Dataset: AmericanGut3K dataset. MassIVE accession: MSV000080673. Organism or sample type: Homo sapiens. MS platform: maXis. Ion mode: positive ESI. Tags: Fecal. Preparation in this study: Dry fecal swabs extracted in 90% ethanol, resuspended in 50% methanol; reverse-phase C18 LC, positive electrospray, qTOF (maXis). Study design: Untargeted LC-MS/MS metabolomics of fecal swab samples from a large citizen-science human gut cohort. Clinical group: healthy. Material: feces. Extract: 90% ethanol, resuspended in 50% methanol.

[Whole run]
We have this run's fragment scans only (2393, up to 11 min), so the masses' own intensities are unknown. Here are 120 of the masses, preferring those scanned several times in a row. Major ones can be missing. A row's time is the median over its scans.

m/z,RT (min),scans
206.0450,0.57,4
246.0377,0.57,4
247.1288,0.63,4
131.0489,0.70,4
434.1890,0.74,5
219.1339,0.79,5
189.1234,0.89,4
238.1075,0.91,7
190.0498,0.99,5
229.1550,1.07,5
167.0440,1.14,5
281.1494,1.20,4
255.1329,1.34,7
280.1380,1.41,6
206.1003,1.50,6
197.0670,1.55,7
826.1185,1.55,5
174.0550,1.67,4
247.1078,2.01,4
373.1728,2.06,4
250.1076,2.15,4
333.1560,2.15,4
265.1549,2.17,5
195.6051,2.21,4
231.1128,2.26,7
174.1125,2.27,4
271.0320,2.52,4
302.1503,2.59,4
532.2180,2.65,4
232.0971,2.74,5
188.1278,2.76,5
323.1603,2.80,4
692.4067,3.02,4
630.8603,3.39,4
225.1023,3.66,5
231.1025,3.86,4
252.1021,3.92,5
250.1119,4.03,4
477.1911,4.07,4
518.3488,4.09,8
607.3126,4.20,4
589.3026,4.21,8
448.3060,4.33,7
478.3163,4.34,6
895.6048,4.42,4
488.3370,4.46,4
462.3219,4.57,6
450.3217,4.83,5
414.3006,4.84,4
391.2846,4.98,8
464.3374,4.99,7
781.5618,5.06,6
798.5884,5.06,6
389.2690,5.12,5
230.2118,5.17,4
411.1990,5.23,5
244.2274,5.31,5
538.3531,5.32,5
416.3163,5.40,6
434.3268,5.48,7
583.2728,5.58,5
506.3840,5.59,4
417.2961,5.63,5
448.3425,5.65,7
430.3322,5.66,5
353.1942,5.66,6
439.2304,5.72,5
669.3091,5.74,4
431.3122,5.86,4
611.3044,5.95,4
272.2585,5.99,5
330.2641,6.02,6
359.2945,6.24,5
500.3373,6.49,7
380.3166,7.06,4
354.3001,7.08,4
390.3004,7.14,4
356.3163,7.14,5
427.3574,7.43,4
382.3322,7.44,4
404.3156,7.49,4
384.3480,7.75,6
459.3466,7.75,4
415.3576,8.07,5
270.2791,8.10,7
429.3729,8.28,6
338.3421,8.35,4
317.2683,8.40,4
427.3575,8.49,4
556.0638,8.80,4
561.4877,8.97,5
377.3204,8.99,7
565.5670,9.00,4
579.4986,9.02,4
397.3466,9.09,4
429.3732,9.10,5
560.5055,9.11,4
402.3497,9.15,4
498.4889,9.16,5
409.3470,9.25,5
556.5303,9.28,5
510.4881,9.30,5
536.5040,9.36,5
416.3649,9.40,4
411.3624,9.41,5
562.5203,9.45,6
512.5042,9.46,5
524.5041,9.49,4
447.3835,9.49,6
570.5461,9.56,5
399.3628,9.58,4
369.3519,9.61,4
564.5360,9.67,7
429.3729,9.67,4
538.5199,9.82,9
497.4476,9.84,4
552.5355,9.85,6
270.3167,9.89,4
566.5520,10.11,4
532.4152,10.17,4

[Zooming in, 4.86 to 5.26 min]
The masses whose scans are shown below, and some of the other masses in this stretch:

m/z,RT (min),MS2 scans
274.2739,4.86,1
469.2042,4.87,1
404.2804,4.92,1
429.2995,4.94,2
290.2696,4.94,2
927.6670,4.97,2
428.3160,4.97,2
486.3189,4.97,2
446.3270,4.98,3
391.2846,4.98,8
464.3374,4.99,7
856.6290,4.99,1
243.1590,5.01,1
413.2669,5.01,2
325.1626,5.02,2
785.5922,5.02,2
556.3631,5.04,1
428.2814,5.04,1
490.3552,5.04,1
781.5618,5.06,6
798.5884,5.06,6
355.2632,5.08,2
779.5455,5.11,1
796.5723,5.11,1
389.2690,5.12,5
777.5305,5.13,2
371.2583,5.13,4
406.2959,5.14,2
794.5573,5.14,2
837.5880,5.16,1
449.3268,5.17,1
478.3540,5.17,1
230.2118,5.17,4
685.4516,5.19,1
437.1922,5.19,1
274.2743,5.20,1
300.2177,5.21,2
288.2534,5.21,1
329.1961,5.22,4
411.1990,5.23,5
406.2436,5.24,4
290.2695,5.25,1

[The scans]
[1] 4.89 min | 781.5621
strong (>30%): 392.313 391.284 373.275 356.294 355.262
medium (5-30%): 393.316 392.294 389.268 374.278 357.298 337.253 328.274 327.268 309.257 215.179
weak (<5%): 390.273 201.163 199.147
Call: Ion formula C48H77O8+; adduct and structure open. Confidence 0.97.
Annotated peaks:
- 199.147 C15H19+
- 201.163 C15H21+
- 215.179 C16H23+
- 309.257 C23H33+
- 327.268 C23H35O+
- 337.253 C24H33O+
- 355.262 C24H35O2+
- 389.268 C24H37O4+
- 391.284 C24H39O4+

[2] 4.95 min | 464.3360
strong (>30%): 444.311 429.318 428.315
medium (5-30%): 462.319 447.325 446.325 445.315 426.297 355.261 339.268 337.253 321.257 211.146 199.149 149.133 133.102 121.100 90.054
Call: [M+H]+ of C27H45NO5; probably Ala-DCA, CC(NC(=O)CCC(C)C1CCC2C3CCC4CC(O)CCC4(C)C3CC(O)C12C)C(=O)O or a near isomer. Confidence 0.70.
Ranked candidates for C27H45NO5 [M+H]+:
- Ala-DCA, CC(NC(=O)CCC(C)C1CCC2C3CCC4CC(O)CCC4(C)C3CC(O)C12C)C(=O)O (0.15)
- CC(CCC(=O)N(C)CC(=O)O)C1CCC2C3CCC4CC(O)CCC4(C)C3CC(O)C12C (0.10)
- something else (0.75)
Annotated peaks:
- 90.054 C3H8NO2+
- 133.102 C10H13+
- 321.257 C24H33+
- 339.268 C24H35O+
- 428.315 C27H42NO3+
- 446.325 C27H44NO4+

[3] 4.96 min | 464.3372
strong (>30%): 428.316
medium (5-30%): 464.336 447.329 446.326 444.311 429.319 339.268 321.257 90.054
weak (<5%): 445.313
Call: Ion formula C27H46NO5+; adduct and structure open. Confidence 1.00. Likely class: Steroids and steroid derivatives.
Annotated peaks:
- 90.054 C3H8NO2+
- 321.257 C24H33+
- 339.268 C24H35O+
- 428.316 C27H42NO3+
- 446.326 C27H44NO4+
- 464.336 precursor

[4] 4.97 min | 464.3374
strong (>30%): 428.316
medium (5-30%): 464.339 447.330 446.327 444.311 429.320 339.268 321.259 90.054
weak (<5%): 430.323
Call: Ion formula C27H46NO5+; adduct and structure open. Confidence 1.00. Likely class: Steroids and steroid derivatives.
Annotated peaks:
- 90.054 C3H8NO2+
- 339.268 C24H35O+
- 428.316 C27H42NO3+
- 446.327 C27H44NO4+
- 464.339 precursor

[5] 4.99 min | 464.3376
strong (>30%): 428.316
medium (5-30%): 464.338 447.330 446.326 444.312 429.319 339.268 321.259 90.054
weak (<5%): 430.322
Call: C27H46NO5+; most likely C27H45NO5 as [M+H]+. No structure assigned. Confidence 0.97. Likely class: Steroids and steroid derivatives.
Annotated peaks:
- 90.054 C3H8NO2+
- 339.268 C24H35O+
- 428.316 C27H42NO3+
- 446.326 C27H44NO4+
- 464.338 precursor

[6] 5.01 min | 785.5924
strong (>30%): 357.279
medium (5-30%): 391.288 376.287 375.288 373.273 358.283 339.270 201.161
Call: Ion formula C48H81O8+; adduct and structure open. Confidence 1.00. Likely class: Steroids and steroid derivatives.
Annotated peaks:
- 357.279 C24H37O2+
- 373.273 C24H37O3+
- 375.288 C24H39O3+

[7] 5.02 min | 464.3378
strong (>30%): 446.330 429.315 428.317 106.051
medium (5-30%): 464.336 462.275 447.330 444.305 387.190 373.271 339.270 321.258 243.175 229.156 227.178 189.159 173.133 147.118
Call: Ion formula C27H46NO5+; adduct and structure open.

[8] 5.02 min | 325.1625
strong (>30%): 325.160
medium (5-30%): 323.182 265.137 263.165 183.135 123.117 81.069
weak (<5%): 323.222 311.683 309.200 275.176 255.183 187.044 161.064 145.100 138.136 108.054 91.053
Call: Tentative composition C15H26NaO6+.

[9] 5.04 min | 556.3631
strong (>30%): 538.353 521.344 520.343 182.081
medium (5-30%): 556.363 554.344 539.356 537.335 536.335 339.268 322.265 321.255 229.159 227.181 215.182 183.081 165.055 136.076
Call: [M+H]+ of C33H49NO6; best candidate, uncertain: Tyr-DCA, CC(CCC(=O)NC(Cc1ccc(O)cc1)C(=O)O)C1CCC2C3CCC4CC(O)CCC4(C)C3CC(O)C12C. Confidence 0.51. Likely class: Steroids and steroid derivatives.
Ranked candidates for C33H49NO6 [M+H]+:
- Tyr-DCA, CC(CCC(=O)NC(Cc1ccc(O)cc1)C(=O)O)C1CCC2C3CCC4CC(O)CCC4(C)C3CC(O)C12C (0.51)
- something else (0.49)
Annotated peaks:
- 136.076 C8H10NO+
- 165.055 C9H9O3+
- 182.081 C9H12NO3+
- 339.268 C24H35O+
- 520.343 C33H46NO4+
- 538.353 C33H48NO5+
- 556.363 precursor

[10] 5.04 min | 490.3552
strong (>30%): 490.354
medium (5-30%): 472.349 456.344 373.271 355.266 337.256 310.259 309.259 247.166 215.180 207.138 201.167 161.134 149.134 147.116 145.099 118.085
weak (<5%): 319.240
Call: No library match. No confident formula. Small ions: 147.116 C11H15+.

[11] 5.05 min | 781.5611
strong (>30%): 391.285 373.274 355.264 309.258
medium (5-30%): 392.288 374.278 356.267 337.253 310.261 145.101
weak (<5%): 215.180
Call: Ion formula C48H77O8+; adduct and structure open.

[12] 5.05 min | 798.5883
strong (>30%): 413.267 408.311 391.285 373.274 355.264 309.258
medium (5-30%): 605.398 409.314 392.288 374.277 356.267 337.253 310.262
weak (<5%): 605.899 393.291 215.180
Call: Ion formula C48H80NO8+; adduct and structure open. This ion alone may not settle the call. Confidence 0.91.
Annotated peaks:
- 215.180 C16H23+
- 309.258 C23H33+
- 337.253 C24H33O+
- 355.264 C24H35O2+
- 391.285 C24H39O4+
- 408.311 C24H42NO4+
- 413.267 C26H37O4+

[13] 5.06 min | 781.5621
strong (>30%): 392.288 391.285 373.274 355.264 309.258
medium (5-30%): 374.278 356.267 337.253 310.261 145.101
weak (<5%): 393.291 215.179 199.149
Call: Ion formula C48H77O8+; adduct and structure open.

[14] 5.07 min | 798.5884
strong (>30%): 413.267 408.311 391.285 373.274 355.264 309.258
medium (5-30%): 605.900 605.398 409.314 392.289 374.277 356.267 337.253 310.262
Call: Ion formula C48H80NO8+; adduct and structure open. This ion alone may not settle the call. Confidence 0.94.
Annotated peaks:
- 309.258 C23H33+
- 337.253 C24H33O+
- 355.264 C24H35O2+
- 373.274 C24H37O3+
- 391.285 C24H39O4+
- 408.311 C24H42NO4+
- 413.267 C26H37O4+

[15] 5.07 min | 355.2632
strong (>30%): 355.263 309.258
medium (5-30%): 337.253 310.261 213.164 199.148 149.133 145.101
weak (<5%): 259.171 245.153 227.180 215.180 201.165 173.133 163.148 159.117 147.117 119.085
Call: Ion formula C24H35O2+; adduct and structure open. Confidence 1.00. Likely class: Steroids and steroid derivatives. Possibly formed in the source.
Annotated peaks:
- 119.085 C9H11+
- 145.101 C11H13+
- 147.117 C11H15+
- 149.133 C11H17+
- 159.117 C12H15+
- 163.148 C12H19+
- 199.148 C15H19+
- 213.164 C16H21+
- 227.180 C17H23+
- 245.153 C16H21O2+
- 309.258 C23H33+
- 337.253 C24H33O+
- 355.263 precursor

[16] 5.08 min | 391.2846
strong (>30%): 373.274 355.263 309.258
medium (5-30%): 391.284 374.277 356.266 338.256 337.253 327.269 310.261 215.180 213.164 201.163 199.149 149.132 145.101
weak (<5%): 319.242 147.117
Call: Putatively 12-Ketolithocholic acid (C24H38O4, [M+H]+): CC(CCC(=O)O)C1CCC2C3CCC4CC(O)CCC4(C)C3CC(=O)C12C. Class: Lipids and lipid-like molecules / Steroids and steroid derivatives.
Annotated peaks:
- 145.101 C11H13+
- 149.132 C11H17+
- 199.149 C15H19+
- 201.163 C15H21+
- 213.164 C16H21+
- 215.180 C16H23+
- 309.258 C23H33+
- 319.242 C24H31+
- 337.253 C24H33O+
- 355.263 C24H35O2+
- 373.274 C24H37O3+
- 391.284 precursor

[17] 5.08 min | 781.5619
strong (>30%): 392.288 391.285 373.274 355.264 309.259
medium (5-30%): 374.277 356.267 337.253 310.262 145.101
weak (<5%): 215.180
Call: Comes out with scan 16, and together they fit one molecule, C24H38O4, as [M+H]+ there and [2M+H]+ here. The ion is then C48H77O8+.

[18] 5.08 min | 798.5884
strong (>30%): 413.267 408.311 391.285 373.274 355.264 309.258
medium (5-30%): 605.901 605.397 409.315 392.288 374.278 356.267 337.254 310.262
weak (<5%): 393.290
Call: Appears at about the same time as scan 16, and together they fit one molecule, C24H38O4, as [M+H]+ there and [2M+NH4]+ here. The ion is then C48H80NO8+.

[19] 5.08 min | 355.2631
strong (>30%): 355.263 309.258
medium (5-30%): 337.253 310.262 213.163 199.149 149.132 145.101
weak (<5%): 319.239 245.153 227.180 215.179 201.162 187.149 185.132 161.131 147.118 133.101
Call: Ion formula C24H35O2+; adduct and structure open. Possibly formed in the source.

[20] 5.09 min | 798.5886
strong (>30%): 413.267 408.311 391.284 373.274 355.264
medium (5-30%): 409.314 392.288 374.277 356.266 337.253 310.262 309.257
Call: Appears at about the same time as scan 16, and together they fit one molecule, C24H38O4, as [M+H]+ there and [2M+NH4]+ here. The ion is then C48H80NO8+.
Annotated peaks:
- 309.257 C23H33+
- 373.274 C24H37O3+
- 391.284 C24H39O4+
- 408.311 C24H42NO4+
- 413.267 C26H37O4+

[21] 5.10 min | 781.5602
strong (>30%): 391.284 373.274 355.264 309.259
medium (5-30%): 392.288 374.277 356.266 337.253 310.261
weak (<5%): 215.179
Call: Appears at about the same time as scan 16, and the two masses fit one molecule, C24H38O4, as [M+H]+ there and [2M+H]+ here. The ion is then C48H77O8+.
Annotated peaks:
- 215.179 C16H23+
- 337.253 C24H33O+
- 373.274 C24H37O3+
- 391.284 C24H39O4+

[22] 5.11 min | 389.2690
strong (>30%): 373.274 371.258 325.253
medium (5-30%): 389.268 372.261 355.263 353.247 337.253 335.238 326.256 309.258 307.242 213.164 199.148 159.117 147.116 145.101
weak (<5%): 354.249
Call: Ion formula C24H37O4+; adduct and structure open. Confidence 1.00. Likely class: Steroids and steroid derivatives.
Ranked candidates for C24H36O4 [M+H]+:
- 3,12-Diketocholanic acid, CC(CCC(=O)O)C1CCC2C3CCC4CC(=O)CCC4(C)C3CC(=O)C12C (0.20)
- something else (0.80)
Annotated peaks:
- 145.101 C11H13+
- 147.116 C11H15+
- 159.117 C12H15+
- 199.148 C15H19+
- 213.164 C16H21+
- 307.242 C23H31+
- 309.258 C23H33+
- 353.247 C24H33O2+
- 371.258 C24H35O3+
- 389.268 precursor

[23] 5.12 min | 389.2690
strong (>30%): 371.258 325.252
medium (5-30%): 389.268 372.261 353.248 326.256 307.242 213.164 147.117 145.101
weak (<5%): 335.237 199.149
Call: Ion formula C24H37O4+; adduct and structure open. Confidence 1.00. Likely class: Steroids and steroid derivatives.
Annotated peaks:
- 145.101 C11H13+
- 147.117 C11H15+
- 199.149 C15H19+
- 213.164 C16H21+
- 307.242 C23H31+
- 325.252 C23H33O+
- 335.237 C24H31O+
- 353.248 C24H33O2+
- 371.258 C24H35O3+
- 389.268 precursor

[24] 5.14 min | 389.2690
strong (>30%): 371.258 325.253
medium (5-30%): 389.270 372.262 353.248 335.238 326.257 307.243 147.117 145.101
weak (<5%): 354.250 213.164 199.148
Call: Ion formula C24H37O4+; adduct and structure open. Confidence 1.00.
Annotated peaks:
- 145.101 C11H13+
- 147.117 C11H15+
- 199.148 C15H19+
- 213.164 C16H21+
- 325.253 C23H33O+
- 371.258 C24H35O3+
- 389.270 precursor

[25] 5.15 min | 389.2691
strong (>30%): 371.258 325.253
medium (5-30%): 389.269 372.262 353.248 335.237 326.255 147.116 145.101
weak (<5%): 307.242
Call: Ion formula C24H37O4+; adduct and structure open. Confidence 1.00. Likely class: Steroids and steroid derivatives.
Annotated peaks:
- 145.101 C11H13+
- 147.116 C11H15+
- 307.242 C23H31+
- 325.253 C23H33O+
- 335.237 C24H31O+
- 371.258 C24H35O3+
- 389.269 precursor

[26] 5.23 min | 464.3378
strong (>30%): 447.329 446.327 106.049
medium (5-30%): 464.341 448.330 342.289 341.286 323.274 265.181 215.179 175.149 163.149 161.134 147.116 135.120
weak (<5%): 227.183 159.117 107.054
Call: Tentative composition C27H46NO5+. This scan alone may not settle the call. Confidence 0.78.
Ranked candidates for C27H45NO5 [M+H]+:
- CC1CCC2N(C1)CC1C(C(O)CC3(O)C1CC1C3CC(O)C3CC(O)CCC31C)C2(C)O (0.15)
- something else (0.85)
Annotated peaks:
- 106.049 C3H8NO3+
- 147.116 C11H15+
- 159.117 C12H15+
- 163.149 C12H19+
- 175.149 C13H19+
- 215.179 C16H23+
- 446.327 C27H44NO4+
- 464.341 precursor

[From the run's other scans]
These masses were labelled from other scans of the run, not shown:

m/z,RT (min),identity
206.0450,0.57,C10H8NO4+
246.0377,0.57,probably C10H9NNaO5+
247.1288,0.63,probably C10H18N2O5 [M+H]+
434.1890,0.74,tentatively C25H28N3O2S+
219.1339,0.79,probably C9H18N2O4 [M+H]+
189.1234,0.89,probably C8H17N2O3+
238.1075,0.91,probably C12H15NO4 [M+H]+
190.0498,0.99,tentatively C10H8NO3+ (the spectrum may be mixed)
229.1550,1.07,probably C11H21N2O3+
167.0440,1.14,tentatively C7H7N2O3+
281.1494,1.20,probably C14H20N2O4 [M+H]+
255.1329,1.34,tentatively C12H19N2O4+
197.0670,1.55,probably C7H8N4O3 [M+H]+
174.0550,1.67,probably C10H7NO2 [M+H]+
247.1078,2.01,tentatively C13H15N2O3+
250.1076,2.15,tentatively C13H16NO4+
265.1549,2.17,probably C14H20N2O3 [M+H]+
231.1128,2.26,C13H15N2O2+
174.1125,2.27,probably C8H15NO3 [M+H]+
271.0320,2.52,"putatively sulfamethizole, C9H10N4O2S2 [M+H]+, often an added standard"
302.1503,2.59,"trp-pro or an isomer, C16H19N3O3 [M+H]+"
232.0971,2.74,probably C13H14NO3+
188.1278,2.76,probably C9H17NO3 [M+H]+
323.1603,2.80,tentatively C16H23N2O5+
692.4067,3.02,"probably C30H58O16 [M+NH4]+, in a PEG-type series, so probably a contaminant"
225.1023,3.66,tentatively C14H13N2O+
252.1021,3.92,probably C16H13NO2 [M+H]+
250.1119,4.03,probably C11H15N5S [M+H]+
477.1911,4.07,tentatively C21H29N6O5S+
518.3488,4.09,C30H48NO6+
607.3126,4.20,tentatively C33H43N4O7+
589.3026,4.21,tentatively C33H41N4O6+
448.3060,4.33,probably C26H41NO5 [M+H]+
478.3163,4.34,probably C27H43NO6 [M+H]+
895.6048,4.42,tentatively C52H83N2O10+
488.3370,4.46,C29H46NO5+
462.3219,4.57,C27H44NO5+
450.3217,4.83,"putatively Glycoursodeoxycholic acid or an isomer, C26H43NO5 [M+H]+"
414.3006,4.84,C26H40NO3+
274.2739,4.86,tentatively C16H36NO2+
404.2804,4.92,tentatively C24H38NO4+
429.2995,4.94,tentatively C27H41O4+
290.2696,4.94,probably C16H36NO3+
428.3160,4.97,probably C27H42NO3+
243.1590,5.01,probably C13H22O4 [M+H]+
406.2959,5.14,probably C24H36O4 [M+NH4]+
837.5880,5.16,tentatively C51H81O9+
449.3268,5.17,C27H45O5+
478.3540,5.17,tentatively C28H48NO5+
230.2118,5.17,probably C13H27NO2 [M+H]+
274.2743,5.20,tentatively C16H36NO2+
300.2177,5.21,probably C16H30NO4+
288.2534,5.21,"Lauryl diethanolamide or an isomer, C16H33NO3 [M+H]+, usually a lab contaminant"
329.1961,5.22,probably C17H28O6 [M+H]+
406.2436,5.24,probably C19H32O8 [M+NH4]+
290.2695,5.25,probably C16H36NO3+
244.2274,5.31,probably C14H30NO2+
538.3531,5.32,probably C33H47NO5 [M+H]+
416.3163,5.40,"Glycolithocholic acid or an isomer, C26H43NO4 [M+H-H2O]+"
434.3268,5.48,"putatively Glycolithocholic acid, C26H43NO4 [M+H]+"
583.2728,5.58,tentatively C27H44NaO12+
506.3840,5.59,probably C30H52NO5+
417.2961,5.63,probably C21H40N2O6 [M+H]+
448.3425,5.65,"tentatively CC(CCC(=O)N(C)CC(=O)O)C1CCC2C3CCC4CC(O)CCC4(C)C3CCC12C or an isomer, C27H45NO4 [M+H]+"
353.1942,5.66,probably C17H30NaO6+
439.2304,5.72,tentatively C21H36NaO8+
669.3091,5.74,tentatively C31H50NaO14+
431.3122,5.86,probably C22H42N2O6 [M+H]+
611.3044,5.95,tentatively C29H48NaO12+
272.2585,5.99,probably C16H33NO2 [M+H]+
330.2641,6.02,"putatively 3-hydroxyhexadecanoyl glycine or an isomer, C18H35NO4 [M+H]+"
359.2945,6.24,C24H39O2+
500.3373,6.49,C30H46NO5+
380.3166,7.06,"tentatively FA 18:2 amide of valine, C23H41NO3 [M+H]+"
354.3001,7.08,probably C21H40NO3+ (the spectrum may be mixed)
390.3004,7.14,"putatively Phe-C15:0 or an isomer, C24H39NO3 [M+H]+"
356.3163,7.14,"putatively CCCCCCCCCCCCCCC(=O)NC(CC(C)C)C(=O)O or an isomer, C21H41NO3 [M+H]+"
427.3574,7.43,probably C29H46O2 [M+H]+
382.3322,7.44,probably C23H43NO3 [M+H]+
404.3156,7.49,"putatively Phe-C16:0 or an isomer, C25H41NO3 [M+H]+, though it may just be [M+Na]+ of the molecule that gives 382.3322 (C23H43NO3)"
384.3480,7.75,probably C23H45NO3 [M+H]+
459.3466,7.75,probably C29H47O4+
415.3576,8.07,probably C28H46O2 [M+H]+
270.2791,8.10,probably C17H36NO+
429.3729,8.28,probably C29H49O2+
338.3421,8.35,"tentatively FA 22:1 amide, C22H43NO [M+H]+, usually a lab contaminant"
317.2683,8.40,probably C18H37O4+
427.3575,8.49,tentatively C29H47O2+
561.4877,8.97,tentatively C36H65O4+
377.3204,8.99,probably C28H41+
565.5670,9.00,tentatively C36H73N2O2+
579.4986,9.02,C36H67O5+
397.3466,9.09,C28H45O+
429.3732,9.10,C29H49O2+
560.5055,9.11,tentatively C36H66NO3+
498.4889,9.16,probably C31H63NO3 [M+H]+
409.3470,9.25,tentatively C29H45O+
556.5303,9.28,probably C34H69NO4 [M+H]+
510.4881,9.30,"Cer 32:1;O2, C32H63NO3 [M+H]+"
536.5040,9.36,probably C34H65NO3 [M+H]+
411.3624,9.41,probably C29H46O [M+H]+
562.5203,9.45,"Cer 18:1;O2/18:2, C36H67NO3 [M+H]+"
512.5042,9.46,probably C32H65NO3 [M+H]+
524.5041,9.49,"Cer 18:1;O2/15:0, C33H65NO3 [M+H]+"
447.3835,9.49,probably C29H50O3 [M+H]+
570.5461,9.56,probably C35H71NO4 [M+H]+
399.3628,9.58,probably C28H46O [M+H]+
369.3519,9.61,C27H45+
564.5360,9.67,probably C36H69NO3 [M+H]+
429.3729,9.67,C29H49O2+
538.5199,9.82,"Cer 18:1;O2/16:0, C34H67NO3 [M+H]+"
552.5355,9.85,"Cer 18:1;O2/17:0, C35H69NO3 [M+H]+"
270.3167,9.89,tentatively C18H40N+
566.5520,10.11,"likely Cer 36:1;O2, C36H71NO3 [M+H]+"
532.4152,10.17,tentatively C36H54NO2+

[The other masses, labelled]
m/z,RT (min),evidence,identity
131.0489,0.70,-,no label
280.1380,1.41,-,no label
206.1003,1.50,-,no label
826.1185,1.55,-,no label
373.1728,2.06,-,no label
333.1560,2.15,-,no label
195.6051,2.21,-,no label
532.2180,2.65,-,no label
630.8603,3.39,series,"likely a PEG-type polymer or detergent, one of a series 44.026 Da apart in neutral mass"
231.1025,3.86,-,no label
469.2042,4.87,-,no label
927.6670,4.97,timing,probably [2M+H]+ of the molecule that gives 464.3374 (likely Ala-DCA or an isomer)
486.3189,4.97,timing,probably [M+Na]+ of the molecule that gives 464.3374 (likely Ala-DCA or an isomer)
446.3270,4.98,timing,probably [M+H-H2O]+ of the molecule that gives 464.3374 (likely Ala-DCA or an isomer)
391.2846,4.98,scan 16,"putatively 12-Ketolithocholic acid, C24H38O4 [M+H]+"
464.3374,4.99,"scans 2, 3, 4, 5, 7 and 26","likely Ala-DCA or an isomer, C27H45NO5 [M+H]+"
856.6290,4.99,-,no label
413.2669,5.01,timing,probably [M+Na]+ of the molecule that gives 391.2846 (putatively 12-Ketolithocholic acid)
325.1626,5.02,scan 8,tentatively C15H26NaO6+
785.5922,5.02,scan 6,C48H81O8+
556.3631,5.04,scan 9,"tentatively Tyr-DCA, C33H49NO6 [M+H]+"
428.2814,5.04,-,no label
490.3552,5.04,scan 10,no label
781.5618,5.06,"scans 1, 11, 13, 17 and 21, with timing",probably [2M+H]+ of the molecule that gives 391.2846 (putatively 12-Ketolithocholic acid)
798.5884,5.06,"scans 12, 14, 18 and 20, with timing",probably [2M+NH4]+ of the molecule that gives 391.2846 (putatively 12-Ketolithocholic acid)
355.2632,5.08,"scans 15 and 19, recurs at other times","C24H35O2+ (perhaps background, or a peak's tail)"
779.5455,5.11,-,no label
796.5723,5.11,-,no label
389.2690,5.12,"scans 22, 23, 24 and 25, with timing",probably [M+H]+ of the molecule that gives 406.2959 (C24H36O4)
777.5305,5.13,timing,probably [2M+H]+ of the molecule that gives 406.2959 (C24H36O4)
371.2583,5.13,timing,probably [M+H-H2O]+ of the molecule that gives 406.2959 (C24H36O4)
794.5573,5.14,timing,probably [2M+NH4]+ of the molecule that gives 406.2959 (C24H36O4)
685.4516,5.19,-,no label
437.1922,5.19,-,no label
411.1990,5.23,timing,probably [M+Na]+ of the molecule that gives 406.2436 (C19H32O8)
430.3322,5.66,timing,probably [M+H-H2O]+ of the molecule that gives 448.3425 (C27H45NO4)
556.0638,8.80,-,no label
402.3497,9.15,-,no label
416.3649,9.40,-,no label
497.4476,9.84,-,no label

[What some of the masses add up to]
- At 4.98 min, 4 masses probably come from one molecule, putatively 12-Ketolithocholic acid (C24H38O4): 391.2846 [M+H]+, 413.2669 [M+Na]+, 781.5618 [2M+H]+ and 798.5884 [2M+NH4]+.
- At 4.99 min, 4 masses probably come from one molecule, likely Ala-DCA or an isomer (C27H45NO5): 464.3374 [M+H]+, 486.3189 [M+Na]+, 446.3270 [M+H-H2O]+ and 927.6670 [2M+H]+.
- At 5.14 min, 5 masses probably come from one molecule, C24H36O4: 406.2959 [M+NH4]+, 389.2690 [M+H]+, 371.2583 [M+H-H2O]+, 777.5305 [2M+H]+ and 794.5573 [2M+NH4]+.
- At 5.24 min, 2 masses probably come from one molecule, C19H32O8: 406.2436 [M+NH4]+ and 411.1990 [M+Na]+.
- At 5.65 min, 2 masses probably come from one molecule, tentatively CC(CCC(=O)N(C)CC(=O)O)C1CCC2C3CCC4CC(O)CCC4(C)C3CCC12C or an isomer (C27H45NO4): 448.3425 [M+H]+ and 430.3322 [M+H-H2O]+.